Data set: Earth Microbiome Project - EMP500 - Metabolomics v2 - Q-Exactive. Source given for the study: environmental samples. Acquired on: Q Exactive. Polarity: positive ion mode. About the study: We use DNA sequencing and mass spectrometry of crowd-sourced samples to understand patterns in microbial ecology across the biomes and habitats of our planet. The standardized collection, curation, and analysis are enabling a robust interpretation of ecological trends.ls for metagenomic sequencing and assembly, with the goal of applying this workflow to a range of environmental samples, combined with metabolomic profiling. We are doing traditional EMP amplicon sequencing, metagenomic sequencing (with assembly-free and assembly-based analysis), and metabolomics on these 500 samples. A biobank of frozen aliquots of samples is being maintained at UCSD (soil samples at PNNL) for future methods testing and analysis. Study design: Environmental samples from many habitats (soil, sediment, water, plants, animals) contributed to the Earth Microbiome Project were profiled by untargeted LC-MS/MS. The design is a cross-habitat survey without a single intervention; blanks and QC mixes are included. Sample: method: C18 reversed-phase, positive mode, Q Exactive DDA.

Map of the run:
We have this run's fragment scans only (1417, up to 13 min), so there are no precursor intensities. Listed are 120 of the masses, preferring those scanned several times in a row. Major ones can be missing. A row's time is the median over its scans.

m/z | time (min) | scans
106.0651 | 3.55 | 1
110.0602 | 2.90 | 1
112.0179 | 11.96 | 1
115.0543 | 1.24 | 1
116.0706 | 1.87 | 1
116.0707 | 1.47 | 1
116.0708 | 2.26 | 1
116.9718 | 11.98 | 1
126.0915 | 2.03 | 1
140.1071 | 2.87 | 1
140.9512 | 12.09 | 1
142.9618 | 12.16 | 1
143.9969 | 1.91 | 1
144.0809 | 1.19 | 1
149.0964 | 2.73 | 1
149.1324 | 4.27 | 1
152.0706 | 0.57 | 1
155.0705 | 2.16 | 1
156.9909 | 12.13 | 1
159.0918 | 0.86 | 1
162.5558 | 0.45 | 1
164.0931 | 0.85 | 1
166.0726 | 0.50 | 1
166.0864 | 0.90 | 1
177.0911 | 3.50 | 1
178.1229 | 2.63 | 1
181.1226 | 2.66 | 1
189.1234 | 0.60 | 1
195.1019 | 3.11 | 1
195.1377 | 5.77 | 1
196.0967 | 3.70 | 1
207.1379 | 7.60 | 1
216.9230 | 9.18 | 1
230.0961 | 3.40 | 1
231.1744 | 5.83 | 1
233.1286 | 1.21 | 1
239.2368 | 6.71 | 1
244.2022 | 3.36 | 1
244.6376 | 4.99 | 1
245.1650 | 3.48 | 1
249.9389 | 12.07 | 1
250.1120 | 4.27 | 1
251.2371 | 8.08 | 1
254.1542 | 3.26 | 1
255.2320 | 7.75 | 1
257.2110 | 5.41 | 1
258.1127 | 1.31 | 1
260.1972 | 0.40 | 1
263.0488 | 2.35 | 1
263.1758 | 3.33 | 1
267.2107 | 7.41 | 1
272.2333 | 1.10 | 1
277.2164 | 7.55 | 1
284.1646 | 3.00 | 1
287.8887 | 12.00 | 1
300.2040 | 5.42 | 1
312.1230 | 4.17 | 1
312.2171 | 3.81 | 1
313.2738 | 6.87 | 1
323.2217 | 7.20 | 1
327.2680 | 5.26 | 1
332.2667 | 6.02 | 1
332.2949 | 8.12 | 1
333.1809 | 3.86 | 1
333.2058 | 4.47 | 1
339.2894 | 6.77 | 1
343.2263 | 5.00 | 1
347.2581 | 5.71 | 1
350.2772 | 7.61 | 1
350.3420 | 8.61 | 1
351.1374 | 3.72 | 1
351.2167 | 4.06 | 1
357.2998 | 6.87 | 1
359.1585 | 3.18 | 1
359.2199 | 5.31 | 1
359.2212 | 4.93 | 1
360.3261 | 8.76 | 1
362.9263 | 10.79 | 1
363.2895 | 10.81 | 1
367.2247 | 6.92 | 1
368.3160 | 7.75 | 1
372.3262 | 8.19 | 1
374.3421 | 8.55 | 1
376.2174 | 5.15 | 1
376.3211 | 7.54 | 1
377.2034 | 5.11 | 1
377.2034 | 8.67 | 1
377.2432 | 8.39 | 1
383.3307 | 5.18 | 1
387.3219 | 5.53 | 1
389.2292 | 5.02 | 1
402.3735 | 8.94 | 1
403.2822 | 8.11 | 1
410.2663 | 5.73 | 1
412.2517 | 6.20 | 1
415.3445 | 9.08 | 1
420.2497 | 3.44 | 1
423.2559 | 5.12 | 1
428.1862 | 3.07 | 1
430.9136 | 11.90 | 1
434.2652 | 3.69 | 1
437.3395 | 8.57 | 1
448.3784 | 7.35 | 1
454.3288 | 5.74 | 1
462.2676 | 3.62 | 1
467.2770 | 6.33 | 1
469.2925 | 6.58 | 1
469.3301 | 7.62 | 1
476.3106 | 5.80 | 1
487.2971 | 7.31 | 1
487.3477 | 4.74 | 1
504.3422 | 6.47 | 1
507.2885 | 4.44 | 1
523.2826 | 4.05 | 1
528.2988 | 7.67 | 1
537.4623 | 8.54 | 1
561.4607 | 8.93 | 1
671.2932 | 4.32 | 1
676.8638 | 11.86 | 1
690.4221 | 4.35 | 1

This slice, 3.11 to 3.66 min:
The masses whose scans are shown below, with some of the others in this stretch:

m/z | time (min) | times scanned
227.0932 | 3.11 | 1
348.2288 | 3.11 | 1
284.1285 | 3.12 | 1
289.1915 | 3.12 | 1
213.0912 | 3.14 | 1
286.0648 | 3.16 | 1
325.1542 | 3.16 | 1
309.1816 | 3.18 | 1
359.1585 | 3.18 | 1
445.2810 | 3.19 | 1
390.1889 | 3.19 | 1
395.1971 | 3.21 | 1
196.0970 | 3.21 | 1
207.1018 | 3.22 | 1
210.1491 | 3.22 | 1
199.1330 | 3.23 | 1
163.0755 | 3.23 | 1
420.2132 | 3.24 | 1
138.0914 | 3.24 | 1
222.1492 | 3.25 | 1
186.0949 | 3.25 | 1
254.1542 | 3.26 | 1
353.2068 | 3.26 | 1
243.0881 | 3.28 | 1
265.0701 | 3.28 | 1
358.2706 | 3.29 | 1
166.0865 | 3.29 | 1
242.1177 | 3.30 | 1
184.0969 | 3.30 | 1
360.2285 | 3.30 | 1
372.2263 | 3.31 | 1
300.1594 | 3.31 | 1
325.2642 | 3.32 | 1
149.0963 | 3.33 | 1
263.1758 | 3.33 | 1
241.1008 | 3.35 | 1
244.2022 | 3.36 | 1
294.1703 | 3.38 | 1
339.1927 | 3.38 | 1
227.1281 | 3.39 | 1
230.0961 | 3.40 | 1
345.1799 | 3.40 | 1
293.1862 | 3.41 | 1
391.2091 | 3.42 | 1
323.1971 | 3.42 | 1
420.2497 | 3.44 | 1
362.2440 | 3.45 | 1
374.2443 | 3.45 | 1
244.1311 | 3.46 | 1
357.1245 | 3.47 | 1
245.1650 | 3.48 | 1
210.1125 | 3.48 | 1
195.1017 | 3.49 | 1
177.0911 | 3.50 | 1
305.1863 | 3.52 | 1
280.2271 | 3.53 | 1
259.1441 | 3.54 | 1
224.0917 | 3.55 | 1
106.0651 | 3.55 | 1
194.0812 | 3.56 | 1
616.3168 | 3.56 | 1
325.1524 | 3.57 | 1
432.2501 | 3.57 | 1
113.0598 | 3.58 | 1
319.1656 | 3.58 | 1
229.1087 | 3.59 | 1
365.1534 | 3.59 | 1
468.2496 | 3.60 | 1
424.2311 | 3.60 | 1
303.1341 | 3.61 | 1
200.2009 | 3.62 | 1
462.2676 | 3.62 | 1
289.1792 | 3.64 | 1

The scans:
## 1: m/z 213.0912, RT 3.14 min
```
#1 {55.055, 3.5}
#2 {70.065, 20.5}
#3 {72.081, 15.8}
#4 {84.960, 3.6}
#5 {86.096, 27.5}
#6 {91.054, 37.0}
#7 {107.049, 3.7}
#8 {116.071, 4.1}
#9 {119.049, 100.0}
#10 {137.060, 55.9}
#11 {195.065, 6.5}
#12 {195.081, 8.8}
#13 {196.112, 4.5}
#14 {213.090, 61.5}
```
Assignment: Low-mass fragments fit 91.054 C7H7+, 86.096 C5H12N+, 72.081 C4H10N+, 70.065 C4H8N+. Often a marker: 91.054 (benzyl or tropylium), 86.096 (leucine or isoleucine immonium), 70.065 (proline immonium); isomers are possible.

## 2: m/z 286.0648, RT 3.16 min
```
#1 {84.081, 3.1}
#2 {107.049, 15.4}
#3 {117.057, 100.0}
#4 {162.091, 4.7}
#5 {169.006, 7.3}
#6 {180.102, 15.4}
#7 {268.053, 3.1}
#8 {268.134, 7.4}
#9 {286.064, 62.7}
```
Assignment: Ion C14H12N3O2S+, likely [M+H]+ of C14H11N3O2S; structure open.
Peak assignments:
  107.049 = C7H7O+
  117.057 = C8H7N+•
  169.006 = C6H5N2O2S+
  286.064 = C14H12N3O2S+ (precursor)
Chance of each structure for C14H11N3O2S [M+H]+:
  5-amino-2-(1H-indol-2-ylsulfanyl)pyridine-4-carboxylic acid, Nc1cnc(Sc2cc3ccccc3[nH]2)cc1C(=O)O 0.08
  5-amino-2-(1H-indol-2-ylsulfanyl)pyridine-3-carboxylic acid, Nc1cnc(Sc2cc3ccccc3[nH]2)c(C(=O)O)c1 0.04
  none of these 0.88

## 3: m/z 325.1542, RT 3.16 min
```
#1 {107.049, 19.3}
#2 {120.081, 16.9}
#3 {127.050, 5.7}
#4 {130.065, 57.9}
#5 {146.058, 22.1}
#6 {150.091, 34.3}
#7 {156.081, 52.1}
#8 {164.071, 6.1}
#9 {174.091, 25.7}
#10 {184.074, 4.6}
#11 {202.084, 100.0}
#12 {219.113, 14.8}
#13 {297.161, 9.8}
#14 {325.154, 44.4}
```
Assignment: Best ion formula, uncertain: C19H21N2O3+. Another ion of the same compound would help confirm this.
Peak assignments:
  107.049 = C7H7O+
  120.081 = C8H10N+
  127.050 = C5H7N2O2+
  130.065 = C9H8N+
  150.091 = C9H12NO+
  156.081 = C11H10N+
  164.071 = C9H10NO2+
  174.091 = C11H12NO+
  219.113 = C12H15N2O2+
  297.161 = C18H21N2O2+ loss of CO
  325.154 = C19H21N2O3+ (precursor)

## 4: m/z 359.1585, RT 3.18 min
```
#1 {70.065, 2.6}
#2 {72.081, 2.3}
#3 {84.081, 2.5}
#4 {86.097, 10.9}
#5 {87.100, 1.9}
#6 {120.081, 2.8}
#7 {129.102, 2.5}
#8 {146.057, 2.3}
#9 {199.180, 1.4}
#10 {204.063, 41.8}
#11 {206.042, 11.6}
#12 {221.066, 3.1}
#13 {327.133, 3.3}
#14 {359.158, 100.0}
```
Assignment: Ion C17H24N2NaO5+, likely [M+Na]+ of C17H24N2O5; structure open.
Peak assignments:
  70.065 = C4H8N+
  72.081 = C4H10N+
  84.081 = C5H10N+
  86.097 = C5H12N+
  120.081 = C8H10N+
  129.102 = C6H13N2O+
  146.057 = C7H9NNaO+
  204.063 = C9H11NNaO3+
  206.042 = C8H9NNaO4+
  327.133 = C16H20N2NaO4+ loss of CH4O
  359.158 = C17H24N2NaO5+ (precursor)

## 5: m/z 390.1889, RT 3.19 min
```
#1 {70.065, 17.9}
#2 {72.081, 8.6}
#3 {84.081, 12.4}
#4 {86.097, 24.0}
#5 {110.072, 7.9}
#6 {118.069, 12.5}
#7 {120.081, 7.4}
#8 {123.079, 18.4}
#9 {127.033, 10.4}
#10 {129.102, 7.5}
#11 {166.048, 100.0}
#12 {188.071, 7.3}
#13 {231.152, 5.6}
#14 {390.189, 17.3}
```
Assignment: Low-mass fragments fit 129.102 C6H13N2O+, 120.081 C8H10N+, 110.072 C5H8N3+, 86.097 C5H12N+, 84.081 C5H10N+, 72.081 C4H10N+, 70.065 C4H8N+. Often a marker: 86.097 (leucine or isoleucine immonium), 70.065 (proline immonium); isomers are possible.

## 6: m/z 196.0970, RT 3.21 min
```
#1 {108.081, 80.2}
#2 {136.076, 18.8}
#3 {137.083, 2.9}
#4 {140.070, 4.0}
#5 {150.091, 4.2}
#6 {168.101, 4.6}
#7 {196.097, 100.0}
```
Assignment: The ion is C10H14NO3+.
Peak assignments:
  108.081 = C7H10N+ loss of C3H4O3
  136.076 = C8H10NO+ loss of C2H4O2
  140.070 = C7H10NO2+ loss of C3H4O
  150.091 = C9H12NO+ loss of CH2O2
  168.101 = C9H14NO2+ loss of CO
  196.097 = C10H14NO3+ (precursor)

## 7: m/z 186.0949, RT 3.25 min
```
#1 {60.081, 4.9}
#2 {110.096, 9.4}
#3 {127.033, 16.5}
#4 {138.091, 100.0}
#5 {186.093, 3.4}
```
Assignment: The ion is C9H16NOS+.
Peak assignments:
  60.081 = C3H10N+
  110.096 = C7H12N+ loss of C2H4OS
  138.091 = C8H12NO+ loss of CH4S
  186.093 = C9H16NOS+ (precursor)

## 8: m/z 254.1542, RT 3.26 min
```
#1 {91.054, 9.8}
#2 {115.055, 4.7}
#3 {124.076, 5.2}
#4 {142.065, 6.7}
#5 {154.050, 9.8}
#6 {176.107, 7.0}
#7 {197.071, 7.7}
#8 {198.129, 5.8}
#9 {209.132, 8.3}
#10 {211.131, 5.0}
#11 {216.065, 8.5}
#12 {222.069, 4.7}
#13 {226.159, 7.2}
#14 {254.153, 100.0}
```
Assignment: Best ion formula, uncertain: C17H20NO+.
Peak assignments:
  91.054 = C7H7+
  115.055 = C9H7+
  124.076 = C7H10NO+
  142.065 = C10H8N+
  176.107 = C11H14NO+ loss of C6H6
  198.129 = C14H16N+ loss of C3H4O
  209.132 = C16H17+ loss of CH3NO
  226.159 = C16H20N+ loss of CO
  254.153 = C17H20NO+ (precursor)

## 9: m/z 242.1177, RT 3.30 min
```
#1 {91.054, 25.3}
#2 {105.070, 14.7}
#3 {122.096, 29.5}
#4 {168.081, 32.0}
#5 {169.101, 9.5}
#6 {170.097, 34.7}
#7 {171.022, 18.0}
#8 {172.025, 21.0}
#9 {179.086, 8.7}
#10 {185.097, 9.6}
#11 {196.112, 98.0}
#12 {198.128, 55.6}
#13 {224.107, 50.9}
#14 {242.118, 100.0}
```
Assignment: Ion C15H16NO2+, likely [M+H]+ of C15H15NO2; structure open.
Peak assignments:
  91.054 = C7H7+
  105.070 = C8H9+
  122.096 = C8H12N+
  168.081 = C12H10N+ loss of C3H6O2
  169.101 = C13H13+ loss of C2H3NO2
  170.097 = C12H12N+ loss of C3H4O2
  179.086 = C14H11+ loss of CH5NO2
  185.097 = C13H13O+ loss of C2H3NO
  196.112 = C14H14N+ loss of CH2O2
  198.128 = C14H16N+ loss of CO2
  224.107 = C15H14NO+ loss of H2O
  242.118 = C15H16NO2+ (precursor)

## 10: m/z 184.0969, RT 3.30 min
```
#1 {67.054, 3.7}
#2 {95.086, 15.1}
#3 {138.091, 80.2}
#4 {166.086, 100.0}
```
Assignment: Ion C9H14NO3+, likely [M+H]+ of C9H13NO3; structure open.
Peak assignments:
  95.086 = C7H11+ loss of C2H3NO3
  138.091 = C8H12NO+ loss of CH2O2
  166.086 = C9H12NO2+ loss of H2O

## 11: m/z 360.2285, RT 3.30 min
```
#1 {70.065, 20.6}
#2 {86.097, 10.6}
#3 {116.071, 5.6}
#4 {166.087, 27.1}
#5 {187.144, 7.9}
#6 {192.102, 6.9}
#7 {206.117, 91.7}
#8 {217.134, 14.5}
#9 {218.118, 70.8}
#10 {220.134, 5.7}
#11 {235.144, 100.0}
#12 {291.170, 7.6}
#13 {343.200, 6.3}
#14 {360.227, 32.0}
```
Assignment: Best ion formula, uncertain: C20H30N3O3+.
Peak assignments:
  70.065 = C4H8N+
  86.097 = C5H12N+
  116.071 = C5H10NO2+
  166.087 = C9H12NO2+
  187.144 = C9H19N2O2+
  192.102 = C11H14NO2+
  206.117 = C12H16NO2+
  217.134 = C13H17N2O+
  218.118 = C13H16NO2+
  220.134 = C13H18NO2+
  235.144 = C13H19N2O2+
  291.170 = C16H23N2O3+ loss of C4H7N
  360.227 = C20H30N3O3+ (precursor)

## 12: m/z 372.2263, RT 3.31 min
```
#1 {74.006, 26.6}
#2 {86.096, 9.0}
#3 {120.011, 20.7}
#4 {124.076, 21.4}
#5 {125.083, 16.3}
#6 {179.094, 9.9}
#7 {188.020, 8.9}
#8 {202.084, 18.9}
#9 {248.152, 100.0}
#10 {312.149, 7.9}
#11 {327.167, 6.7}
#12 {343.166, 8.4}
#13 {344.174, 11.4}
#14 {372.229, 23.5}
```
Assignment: Low-mass fragments fit 124.076 C7H10NO+, 86.096 C5H12N+.

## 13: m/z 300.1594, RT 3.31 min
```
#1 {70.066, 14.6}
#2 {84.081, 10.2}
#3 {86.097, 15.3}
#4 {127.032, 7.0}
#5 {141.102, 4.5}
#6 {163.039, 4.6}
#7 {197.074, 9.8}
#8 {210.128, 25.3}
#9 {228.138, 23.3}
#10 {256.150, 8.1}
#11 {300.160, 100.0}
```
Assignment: Best ion formula, uncertain: C18H22NO3+.
Peak assignments:
  70.066 = C4H8N+
  84.081 = C5H10N+
  86.097 = C5H12N+
  163.039 = C9H7O3+
  210.128 = C15H16N+ loss of C3H6O3
  228.138 = C15H18NO+ loss of C3H4O2
  300.160 = C18H22NO3+ (precursor)

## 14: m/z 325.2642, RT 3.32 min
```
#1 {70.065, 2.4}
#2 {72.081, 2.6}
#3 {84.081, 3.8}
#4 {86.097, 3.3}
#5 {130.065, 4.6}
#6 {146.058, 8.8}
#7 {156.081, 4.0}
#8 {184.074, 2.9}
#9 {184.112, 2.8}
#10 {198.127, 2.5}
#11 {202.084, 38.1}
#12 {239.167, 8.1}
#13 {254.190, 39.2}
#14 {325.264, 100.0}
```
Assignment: Best ion formula, uncertain: C22H33N2+.
Peak assignments:
  70.065 = C4H8N+
  72.081 = C4H10N+
  84.081 = C5H10N+
  86.097 = C5H12N+
  130.065 = C9H8N+
  156.081 = C11H10N+
  184.112 = C13H14N+
  198.127 = C14H16N+
  239.167 = C17H21N+•
  254.190 = C18H24N+ loss of C4H9N
  325.264 = C22H33N2+ (precursor)

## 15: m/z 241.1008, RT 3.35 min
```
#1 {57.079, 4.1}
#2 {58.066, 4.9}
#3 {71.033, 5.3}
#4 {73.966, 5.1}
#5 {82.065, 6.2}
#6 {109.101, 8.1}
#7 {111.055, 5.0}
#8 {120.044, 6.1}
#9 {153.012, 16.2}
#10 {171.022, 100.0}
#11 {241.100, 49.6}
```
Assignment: Candidate ion formulas, none certain: C11H17N2O2S+, score 0.88. If right, neutral C11H16N2O2S, [M+H]+. If C11H17N2O2S+: peaks explained: 171.022 C6H7N2O2S+, 153.012 C6H5N2OS+, 120.044 C7H6NO+, 111.055 C5H7N2O+, 109.101 C8H13+, 82.065 C5H8N+, 58.066 C3H8N+.

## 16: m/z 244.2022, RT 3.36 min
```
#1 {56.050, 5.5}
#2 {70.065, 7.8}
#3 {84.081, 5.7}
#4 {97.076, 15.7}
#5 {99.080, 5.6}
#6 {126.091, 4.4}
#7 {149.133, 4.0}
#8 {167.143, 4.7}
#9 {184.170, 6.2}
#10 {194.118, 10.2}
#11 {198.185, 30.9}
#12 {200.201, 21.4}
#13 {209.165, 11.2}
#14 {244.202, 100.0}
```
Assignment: Candidate ion formulas, none certain: C12H26N3O2+, score 0.48. Losses from the precursor: H2O + NH3 to 209.165. Low-mass fragments fit 149.133 C11H17+, 126.091 C7H12NO+, 99.080 C6H11O+, 97.076 C5H9N2+, 84.081 C5H10N+, 70.065 C4H8N+, 56.050 C3H6N+. Often a marker: 84.081 (lysine or pipecolate immonium), 70.065 (proline immonium); isomers are possible.

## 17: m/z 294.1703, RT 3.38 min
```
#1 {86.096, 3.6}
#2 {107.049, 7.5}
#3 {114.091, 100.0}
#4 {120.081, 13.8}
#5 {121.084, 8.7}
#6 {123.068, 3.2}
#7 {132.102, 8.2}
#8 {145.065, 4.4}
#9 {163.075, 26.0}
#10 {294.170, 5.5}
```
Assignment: The ion is C16H24NO4+.
Peak assignments:
  107.049 = C7H7O+
  114.091 = C6H12NO+
  120.081 = C8H10N+
  132.102 = C6H14NO2+
  145.065 = C10H9O+
  163.075 = C10H11O2+
  294.170 = C16H24NO4+ (precursor)

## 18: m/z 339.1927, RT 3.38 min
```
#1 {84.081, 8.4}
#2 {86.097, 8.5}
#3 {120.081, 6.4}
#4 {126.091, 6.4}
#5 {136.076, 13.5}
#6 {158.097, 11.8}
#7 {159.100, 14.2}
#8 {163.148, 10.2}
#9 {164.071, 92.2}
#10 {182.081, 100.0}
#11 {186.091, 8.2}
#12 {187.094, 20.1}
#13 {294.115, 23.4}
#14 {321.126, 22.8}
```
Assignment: The ion is C20H28NaO3+. Another ion of the same compound would help confirm this. Some main peaks are unassigned, so the spectrum may be mixed.

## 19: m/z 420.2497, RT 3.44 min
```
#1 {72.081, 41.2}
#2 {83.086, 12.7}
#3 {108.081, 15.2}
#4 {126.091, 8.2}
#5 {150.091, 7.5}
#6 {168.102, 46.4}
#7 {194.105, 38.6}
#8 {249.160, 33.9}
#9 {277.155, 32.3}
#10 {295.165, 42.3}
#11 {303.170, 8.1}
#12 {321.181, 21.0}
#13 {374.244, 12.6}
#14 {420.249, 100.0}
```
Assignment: The ion is C22H34N3O5+.
Peak assignments:
  72.081 = C4H10N+
  83.086 = C6H11+
  108.081 = C7H10N+
  126.091 = C7H12NO+
  150.091 = C9H12NO+
  168.102 = C9H14NO2+
  194.105 = C10H14N2O2+•
  249.160 = C14H21N2O2+
  277.155 = C15H21N2O3+
  295.165 = C15H23N2O4+
  303.170 = C17H23N2O3+
  321.181 = C17H25N2O4+ loss of C5H9NO
  374.244 = C21H32N3O3+ loss of CH2O2
  420.249 = C22H34N3O5+ (precursor)

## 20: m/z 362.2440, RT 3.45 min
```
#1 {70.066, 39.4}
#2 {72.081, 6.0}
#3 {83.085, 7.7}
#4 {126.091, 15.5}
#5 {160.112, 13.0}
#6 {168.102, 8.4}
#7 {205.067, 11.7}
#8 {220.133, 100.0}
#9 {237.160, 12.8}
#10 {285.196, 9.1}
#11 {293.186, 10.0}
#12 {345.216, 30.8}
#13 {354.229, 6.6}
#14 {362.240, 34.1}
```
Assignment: Best ion formula, uncertain: C20H32N3O3+.
Peak assignments:
  70.066 = C4H8N+
  72.081 = C4H10N+
  83.085 = C6H11+
  126.091 = C7H12NO+
  160.112 = C11H14N+
  168.102 = C9H14NO2+
  220.133 = C13H18NO2+
  237.160 = C13H21N2O2+
  285.196 = C18H25N2O+ loss of C2H7NO2
  293.186 = C16H25N2O3+ loss of C4H7N
  362.240 = C20H32N3O3+ (precursor)

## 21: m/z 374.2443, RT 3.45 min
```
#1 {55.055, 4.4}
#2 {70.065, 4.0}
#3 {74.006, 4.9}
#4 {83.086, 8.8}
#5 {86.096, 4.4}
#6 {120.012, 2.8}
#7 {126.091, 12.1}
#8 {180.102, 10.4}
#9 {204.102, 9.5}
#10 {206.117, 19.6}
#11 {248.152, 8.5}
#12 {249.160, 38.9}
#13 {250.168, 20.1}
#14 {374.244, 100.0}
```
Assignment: Ion C21H32N3O3+, likely [M+H]+ of C21H31N3O3; structure open. This scan alone may not settle the call.
Peak assignments:
  55.055 = C4H7+
  70.065 = C4H8N+
  83.086 = C6H11+
  86.096 = C5H12N+
  126.091 = C7H12NO+
  180.102 = C10H14NO2+
  204.102 = C12H14NO2+
  206.117 = C12H16NO2+
  248.152 = C14H20N2O2+•
  249.160 = C14H21N2O2+
  250.168 = C14H22N2O2+•
  374.244 = C21H32N3O3+ (precursor)

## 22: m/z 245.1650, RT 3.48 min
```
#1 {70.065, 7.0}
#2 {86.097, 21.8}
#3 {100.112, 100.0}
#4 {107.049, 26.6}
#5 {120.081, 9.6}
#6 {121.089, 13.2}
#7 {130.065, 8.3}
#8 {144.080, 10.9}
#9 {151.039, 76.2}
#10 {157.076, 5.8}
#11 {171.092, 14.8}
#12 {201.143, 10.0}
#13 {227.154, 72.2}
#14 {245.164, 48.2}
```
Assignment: Ion C15H21N2O+, likely [M+H]+ of C15H20N2O; structure open.
Peak assignments:
  70.065 = C4H8N+
  86.097 = C5H12N+
  100.112 = C6H14N+
  107.049 = C7H7O+
  120.081 = C8H10N+
  121.089 = C8H11N+•
  130.065 = C9H8N+
  144.080 = C10H10N+
  157.076 = C10H9N2+ loss of C5H12O
  171.092 = C11H11N2+ loss of C4H10O
  227.154 = C15H19N2+ loss of H2O
  245.164 = C15H21N2O+ (precursor)
Chance of each structure for C15H20N2O [M+H]+:
  1-(1H-indol-3-yl)-2-(3-methylbutylamino)ethanone, CC(C)CCNCC(=O)c1c[nH]c2ccccc12 0.35
  1-(1H-indol-3-yl)-2-(pentylamino)ethanone, CCCCCNCC(=O)c1c[nH]c2ccccc12 0.19
  none of these 0.46

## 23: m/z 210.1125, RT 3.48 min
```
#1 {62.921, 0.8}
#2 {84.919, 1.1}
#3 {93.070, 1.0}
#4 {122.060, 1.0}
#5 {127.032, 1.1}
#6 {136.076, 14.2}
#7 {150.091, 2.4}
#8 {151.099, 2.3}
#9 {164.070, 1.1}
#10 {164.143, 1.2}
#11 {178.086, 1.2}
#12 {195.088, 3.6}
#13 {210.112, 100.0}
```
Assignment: Ion C11H16NO3+, likely [M+H]+ of C11H15NO3; structure open.
Peak assignments:
  93.070 = C7H9+
  122.060 = C7H8NO+ loss of C4H8O2
  136.076 = C8H10NO+ loss of C3H6O2
  150.091 = C9H12NO+ loss of C2H4O2
  151.099 = C9H13NO+•
  164.070 = C9H10NO2+ loss of C2H6O
  178.086 = C10H12NO2+ loss of CH4O
  195.088 = C10H13NO3+•
  210.112 = C11H16NO3+ (precursor)
Chance of each structure for C11H15NO3 [M+H]+:
  methyl 2-[4-(dimethylamino)phenyl]-2-hydroxyacetate, COC(=O)C(O)c1ccc(N(C)C)cc1 0.10
  none of these 0.90

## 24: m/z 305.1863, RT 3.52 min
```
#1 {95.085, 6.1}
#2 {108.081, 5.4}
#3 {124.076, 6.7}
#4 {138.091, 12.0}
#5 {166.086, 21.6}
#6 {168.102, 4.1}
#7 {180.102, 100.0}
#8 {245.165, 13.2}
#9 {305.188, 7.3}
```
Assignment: The ion is C17H25N2O3+.
Peak assignments:
  95.085 = C7H11+
  108.081 = C7H10N+
  124.076 = C7H10NO+
  138.091 = C8H12NO+
  166.086 = C9H12NO2+
  168.102 = C9H14NO2+
  180.102 = C10H14NO2+
  245.165 = C15H21N2O+ loss of C2H4O2
  305.188 = C17H25N2O3+ (precursor)

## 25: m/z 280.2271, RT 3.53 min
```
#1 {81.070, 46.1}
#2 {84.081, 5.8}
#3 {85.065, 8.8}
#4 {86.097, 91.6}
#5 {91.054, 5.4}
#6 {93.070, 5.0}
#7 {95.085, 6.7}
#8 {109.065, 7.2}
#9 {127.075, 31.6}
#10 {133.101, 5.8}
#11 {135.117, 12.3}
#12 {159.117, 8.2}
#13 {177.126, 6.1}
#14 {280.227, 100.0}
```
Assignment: The ion is C17H30NO2+.
Peak assignments:
  81.070 = C6H9+
  84.081 = C5H10N+
  85.065 = C5H9O+
  86.097 = C5H12N+
  91.054 = C7H7+
  93.070 = C7H9+
  95.085 = C7H11+
  109.065 = C7H9O+
  127.075 = C7H11O2+
  133.101 = C10H13+
  135.117 = C10H15+
  280.227 = C17H30NO2+ (precursor)

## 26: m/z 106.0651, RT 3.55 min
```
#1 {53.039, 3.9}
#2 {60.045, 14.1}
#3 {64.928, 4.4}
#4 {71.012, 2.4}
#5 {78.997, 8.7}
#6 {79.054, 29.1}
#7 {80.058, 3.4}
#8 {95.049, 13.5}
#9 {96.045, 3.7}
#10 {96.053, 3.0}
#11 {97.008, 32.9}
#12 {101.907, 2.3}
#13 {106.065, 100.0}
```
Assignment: The ion is C7H8N+. May be an in-source fragment.

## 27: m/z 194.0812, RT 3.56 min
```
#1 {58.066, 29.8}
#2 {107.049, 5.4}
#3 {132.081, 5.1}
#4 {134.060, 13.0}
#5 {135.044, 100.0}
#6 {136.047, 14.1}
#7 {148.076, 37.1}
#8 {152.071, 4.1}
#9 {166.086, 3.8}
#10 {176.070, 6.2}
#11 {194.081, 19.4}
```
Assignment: The ion is C10H12NO3+.
Peak assignments:
  58.066 = C3H8N+
  107.049 = C7H7O+ loss of C3H5NO2
  132.081 = C9H10N+ loss of CH2O3
  134.060 = C8H8NO+ loss of C2H4O2
  135.044 = C8H7O2+ loss of C2H5NO
  148.076 = C9H10NO+ loss of CH2O2
  152.071 = C8H10NO2+ loss of C2H2O
  176.070 = C10H10NO2+ loss of H2O
  194.081 = C10H12NO3+ (precursor)

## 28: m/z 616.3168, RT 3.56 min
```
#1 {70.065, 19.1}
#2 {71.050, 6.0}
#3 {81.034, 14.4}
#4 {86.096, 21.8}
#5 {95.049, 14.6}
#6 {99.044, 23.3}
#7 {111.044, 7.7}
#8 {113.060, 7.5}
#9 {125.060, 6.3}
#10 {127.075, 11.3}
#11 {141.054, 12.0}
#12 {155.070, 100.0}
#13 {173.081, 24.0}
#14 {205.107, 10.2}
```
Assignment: The ion is C26H50NO15+.
Peak assignments:
  71.050 = C4H7O+
  81.034 = C5H5O+
  95.049 = C6H7O+
  99.044 = C5H7O2+
  111.044 = C6H7O2+
  113.060 = C6H9O2+
  125.060 = C7H9O2+
  127.075 = C7H11O2+
  141.054 = C7H9O3+
  155.070 = C8H11O3+
  173.081 = C8H13O4+
  205.107 = C9H17O5+

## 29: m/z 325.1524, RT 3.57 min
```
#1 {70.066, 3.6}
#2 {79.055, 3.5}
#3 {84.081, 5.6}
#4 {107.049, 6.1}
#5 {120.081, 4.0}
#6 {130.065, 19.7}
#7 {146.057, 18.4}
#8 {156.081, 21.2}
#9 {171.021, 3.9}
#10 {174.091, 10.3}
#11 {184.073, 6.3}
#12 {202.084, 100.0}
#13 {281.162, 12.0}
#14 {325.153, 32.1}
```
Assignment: Best ion formula, uncertain: C17H22N2NaO3+.
Peak assignments:
  84.081 = C5H10N+
  107.049 = C7H7O+
  130.065 = C9H8N+
  146.057 = C7H9NNaO+
  156.081 = C11H10N+
  174.091 = C11H12NO+
  202.084 = C10H13NNaO2+
  281.162 = C16H22N2NaO+ loss of CO2
  325.153 = C17H22N2NaO3+ (precursor)

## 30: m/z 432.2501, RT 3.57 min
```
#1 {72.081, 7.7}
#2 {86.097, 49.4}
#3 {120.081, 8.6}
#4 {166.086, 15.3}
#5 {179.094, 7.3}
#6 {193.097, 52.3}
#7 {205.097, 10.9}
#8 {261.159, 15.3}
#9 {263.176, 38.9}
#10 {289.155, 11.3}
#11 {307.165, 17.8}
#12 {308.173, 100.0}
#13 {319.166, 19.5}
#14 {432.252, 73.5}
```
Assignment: Best ion formula, uncertain: C23H34N3O5+. Another ion of the same compound would help confirm this.
Peak assignments:
  72.081 = C4H10N+
  86.097 = C5H12N+
  120.081 = C8H10N+
  166.086 = C9H12NO2+
  193.097 = C10H13N2O2+
  205.097 = C11H13N2O2+
  261.159 = C15H21N2O2+
  263.176 = C15H23N2O2+
  289.155 = C16H21N2O3+
  307.165 = C16H23N2O4+
  308.173 = C16H24N2O4+•
  319.166 = C17H23N2O4+
  432.252 = C23H34N3O5+ (precursor)

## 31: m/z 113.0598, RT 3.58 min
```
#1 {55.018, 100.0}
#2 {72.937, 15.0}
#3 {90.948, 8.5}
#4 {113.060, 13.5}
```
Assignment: The ion is C6H9O2+. This scan alone may not settle the call.
Peak assignments:
  55.018 = C3H3O+ loss of C3H6O
  113.060 = C6H9O2+ (precursor)
Chance of each structure for C6H10O3 [M+H-H2O]+:
  2-hydroxypropyl prop-2-enoate, C=CC(=O)OCC(C)O 0.08
  3-hydroxypropyl prop-2-enoate, C=CC(=O)OCCCO 0.03
  none of these 0.89

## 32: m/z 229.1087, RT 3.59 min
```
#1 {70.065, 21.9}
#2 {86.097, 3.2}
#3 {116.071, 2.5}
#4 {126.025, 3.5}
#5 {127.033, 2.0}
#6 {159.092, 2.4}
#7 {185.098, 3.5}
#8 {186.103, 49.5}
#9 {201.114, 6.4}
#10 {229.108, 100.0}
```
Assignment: Best ion formula, uncertain: C12H13N4O+. This scan alone may not settle the call.
Peak assignments:
  70.065 = C4H8N+
  159.092 = C10H11N2+ loss of C2H2N2O
  186.103 = C11H12N3+ loss of HNCO
  201.114 = C11H13N4+ loss of CO
  229.108 = C12H13N4O+ (precursor)
Chance of each structure for C12H12N4O [M+H]+:
  CC1(C)CC2(C)OC(=N)C1(C#N)C2(C#N)C#N 0.25
  none of these 0.75

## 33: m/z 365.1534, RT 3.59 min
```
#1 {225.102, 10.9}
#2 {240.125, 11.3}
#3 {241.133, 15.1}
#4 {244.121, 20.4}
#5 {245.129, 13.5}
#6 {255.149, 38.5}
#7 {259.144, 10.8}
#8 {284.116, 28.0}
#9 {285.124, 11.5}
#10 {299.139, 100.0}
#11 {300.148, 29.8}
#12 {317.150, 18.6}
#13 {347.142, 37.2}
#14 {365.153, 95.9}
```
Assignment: Candidate ion formulas, none certain: C18H25N2O4S+, score 0.56. If right, neutral C18H24N2O4S, [M+H]+. If C18H25N2O4S+: assigned ions: 347.142 C18H23N2O3S+, 317.150 C17H21N2O4+, 299.139 C17H19N2O3+, 285.124 C16H17N2O3+, 259.144 C15H19N2O2+, 255.149 C16H19N2O+, 245.129 C14H17N2O2+, 241.133 C15H17N2O+, 225.102 C14H13N2O+. Losses from the precursor: H2O to 347.142, CH4S to 317.150.

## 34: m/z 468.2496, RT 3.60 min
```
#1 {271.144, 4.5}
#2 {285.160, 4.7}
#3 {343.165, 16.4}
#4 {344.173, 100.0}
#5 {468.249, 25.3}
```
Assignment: Best ion formula, uncertain: C26H34N3O5+. Another ion of the same compound would help confirm this.
Peak assignments:
  271.144 = C16H19N2O2+
  285.160 = C17H21N2O2+
  343.165 = C19H23N2O4+
  344.173 = C19H24N2O4+•
  468.249 = C26H34N3O5+ (precursor)

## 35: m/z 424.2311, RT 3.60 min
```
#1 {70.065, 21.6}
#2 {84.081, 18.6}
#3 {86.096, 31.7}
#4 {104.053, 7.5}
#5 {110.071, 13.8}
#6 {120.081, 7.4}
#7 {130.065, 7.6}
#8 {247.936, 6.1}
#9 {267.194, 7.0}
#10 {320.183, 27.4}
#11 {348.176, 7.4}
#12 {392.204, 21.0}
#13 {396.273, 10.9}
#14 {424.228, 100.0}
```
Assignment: Losses from the precursor: CH4O to 392.204. Low-mass fragments fit 130.065 C9H8N+, 120.081 C8H10N+, 110.071 C5H8N3+, 86.096 C5H12N+, 84.081 C5H10N+, 70.065 C4H8N+. Often a marker: 130.065 (indole methylene), 120.081 (phenylalanine immonium), 110.071 (histidine immonium); isomers are possible.

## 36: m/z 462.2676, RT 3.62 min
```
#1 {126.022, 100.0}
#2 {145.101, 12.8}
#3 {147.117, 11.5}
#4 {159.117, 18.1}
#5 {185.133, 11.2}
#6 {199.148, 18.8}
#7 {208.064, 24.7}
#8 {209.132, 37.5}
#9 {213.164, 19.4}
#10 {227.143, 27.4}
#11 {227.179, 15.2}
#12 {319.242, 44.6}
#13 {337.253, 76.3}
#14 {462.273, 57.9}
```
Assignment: Candidate ion formulas, none certain: C26H40NO4S+, score 0.89. If right, neutral C26H39NO4S, [M+H]+. If C26H40NO4S+: peaks explained: 337.253 C24H33O+, 319.242 C24H31+, 227.179 C17H23+, 227.143 C16H19O+, 213.164 C16H21+, 209.132 C16H17+, 208.064 C7H14NO4S+, 199.148 C15H19+, 185.133 C14H17+, 159.117 C12H15+, 147.117 C11H15+, 145.101 C11H13+, 126.022 C2H8NO3S+.

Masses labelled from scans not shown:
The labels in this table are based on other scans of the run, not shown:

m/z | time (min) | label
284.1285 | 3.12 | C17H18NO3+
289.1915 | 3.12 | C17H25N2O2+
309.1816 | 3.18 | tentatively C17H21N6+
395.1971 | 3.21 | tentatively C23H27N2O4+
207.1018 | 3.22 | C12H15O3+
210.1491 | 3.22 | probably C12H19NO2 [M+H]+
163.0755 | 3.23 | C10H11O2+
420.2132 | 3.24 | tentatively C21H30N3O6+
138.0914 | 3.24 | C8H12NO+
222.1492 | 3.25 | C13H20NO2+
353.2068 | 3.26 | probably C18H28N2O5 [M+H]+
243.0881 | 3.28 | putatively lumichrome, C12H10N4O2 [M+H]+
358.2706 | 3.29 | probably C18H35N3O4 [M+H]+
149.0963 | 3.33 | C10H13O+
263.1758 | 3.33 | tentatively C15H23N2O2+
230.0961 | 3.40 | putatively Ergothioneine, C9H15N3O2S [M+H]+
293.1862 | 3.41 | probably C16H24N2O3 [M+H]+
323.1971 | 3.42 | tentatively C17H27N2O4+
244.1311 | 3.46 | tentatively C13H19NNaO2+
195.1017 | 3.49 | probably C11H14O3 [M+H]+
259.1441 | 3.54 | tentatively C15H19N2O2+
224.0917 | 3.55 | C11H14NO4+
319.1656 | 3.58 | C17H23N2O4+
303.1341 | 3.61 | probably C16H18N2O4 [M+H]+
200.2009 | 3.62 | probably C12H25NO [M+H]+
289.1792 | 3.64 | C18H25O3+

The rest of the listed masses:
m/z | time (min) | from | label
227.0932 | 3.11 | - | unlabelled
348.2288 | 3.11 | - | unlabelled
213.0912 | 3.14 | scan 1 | unlabelled
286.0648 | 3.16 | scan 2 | probably C14H11N3O2S [M+H]+
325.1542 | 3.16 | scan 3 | tentatively C19H21N2O3+
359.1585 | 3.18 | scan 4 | probably C17H24N2O5 [M+Na]+
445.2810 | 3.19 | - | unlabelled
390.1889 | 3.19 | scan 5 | unlabelled
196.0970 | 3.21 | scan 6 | C10H14NO3+
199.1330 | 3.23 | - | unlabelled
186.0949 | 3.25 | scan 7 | C9H16NOS+
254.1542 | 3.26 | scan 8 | tentatively C17H20NO+
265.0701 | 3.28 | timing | probably [M+Na]+ of the molecule that gives 243.0881 (putatively lumichrome)
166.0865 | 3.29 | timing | probably [M+H-H2O]+ of the molecule that gives 184.0969 (C9H13NO3)
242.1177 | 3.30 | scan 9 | probably C15H15NO2 [M+H]+
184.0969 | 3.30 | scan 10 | probably C9H13NO3 [M+H]+
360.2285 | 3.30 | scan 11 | tentatively C20H30N3O3+
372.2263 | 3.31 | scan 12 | unlabelled
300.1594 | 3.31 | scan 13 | tentatively C18H22NO3+
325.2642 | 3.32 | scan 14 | tentatively C22H33N2+
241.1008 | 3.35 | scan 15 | unlabelled
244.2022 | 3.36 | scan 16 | unlabelled
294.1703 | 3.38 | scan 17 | C16H24NO4+
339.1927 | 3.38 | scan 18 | probably C20H28NaO3+ (the spectrum may be mixed)
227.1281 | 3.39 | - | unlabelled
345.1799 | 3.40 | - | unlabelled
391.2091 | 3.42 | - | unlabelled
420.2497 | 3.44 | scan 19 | C22H34N3O5+
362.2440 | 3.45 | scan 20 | tentatively C20H32N3O3+
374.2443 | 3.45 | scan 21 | probably C21H31N3O3 [M+H]+
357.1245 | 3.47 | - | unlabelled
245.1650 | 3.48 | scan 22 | probably C15H20N2O [M+H]+
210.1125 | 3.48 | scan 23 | probably C11H15NO3 [M+H]+
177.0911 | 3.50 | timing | probably [M+H-H2O]+ of the molecule that gives 195.1017 (C11H14O3)
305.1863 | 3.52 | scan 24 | C17H25N2O3+
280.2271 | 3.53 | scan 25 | C17H30NO2+
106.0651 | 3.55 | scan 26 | probably C7H8N+
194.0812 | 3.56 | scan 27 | C10H12NO3+
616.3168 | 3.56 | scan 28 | C26H50NO15+
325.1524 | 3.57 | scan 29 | tentatively C17H22N2NaO3+
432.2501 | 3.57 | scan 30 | tentatively C23H34N3O5+
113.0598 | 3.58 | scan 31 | probably C6H9O2+
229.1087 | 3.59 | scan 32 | tentatively C12H13N4O+
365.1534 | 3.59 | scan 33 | unlabelled
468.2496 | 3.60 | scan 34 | tentatively C26H34N3O5+
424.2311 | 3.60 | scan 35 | unlabelled
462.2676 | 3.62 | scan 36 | unlabelled

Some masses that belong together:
- At 3.28 min, 2 masses probably come from one molecule, putatively lumichrome (C12H10N4O2): 243.0881 [M+H]+ and 265.0701 [M+Na]+.
- At 3.30 min, 2 masses probably come from one molecule, C9H13NO3: 184.0969 [M+H]+ and 166.0865 [M+H-H2O]+.
- At 3.49 min, 2 masses probably come from one molecule, C11H14O3: 195.1017 [M+H]+ and 177.0911 [M+H-H2O]+.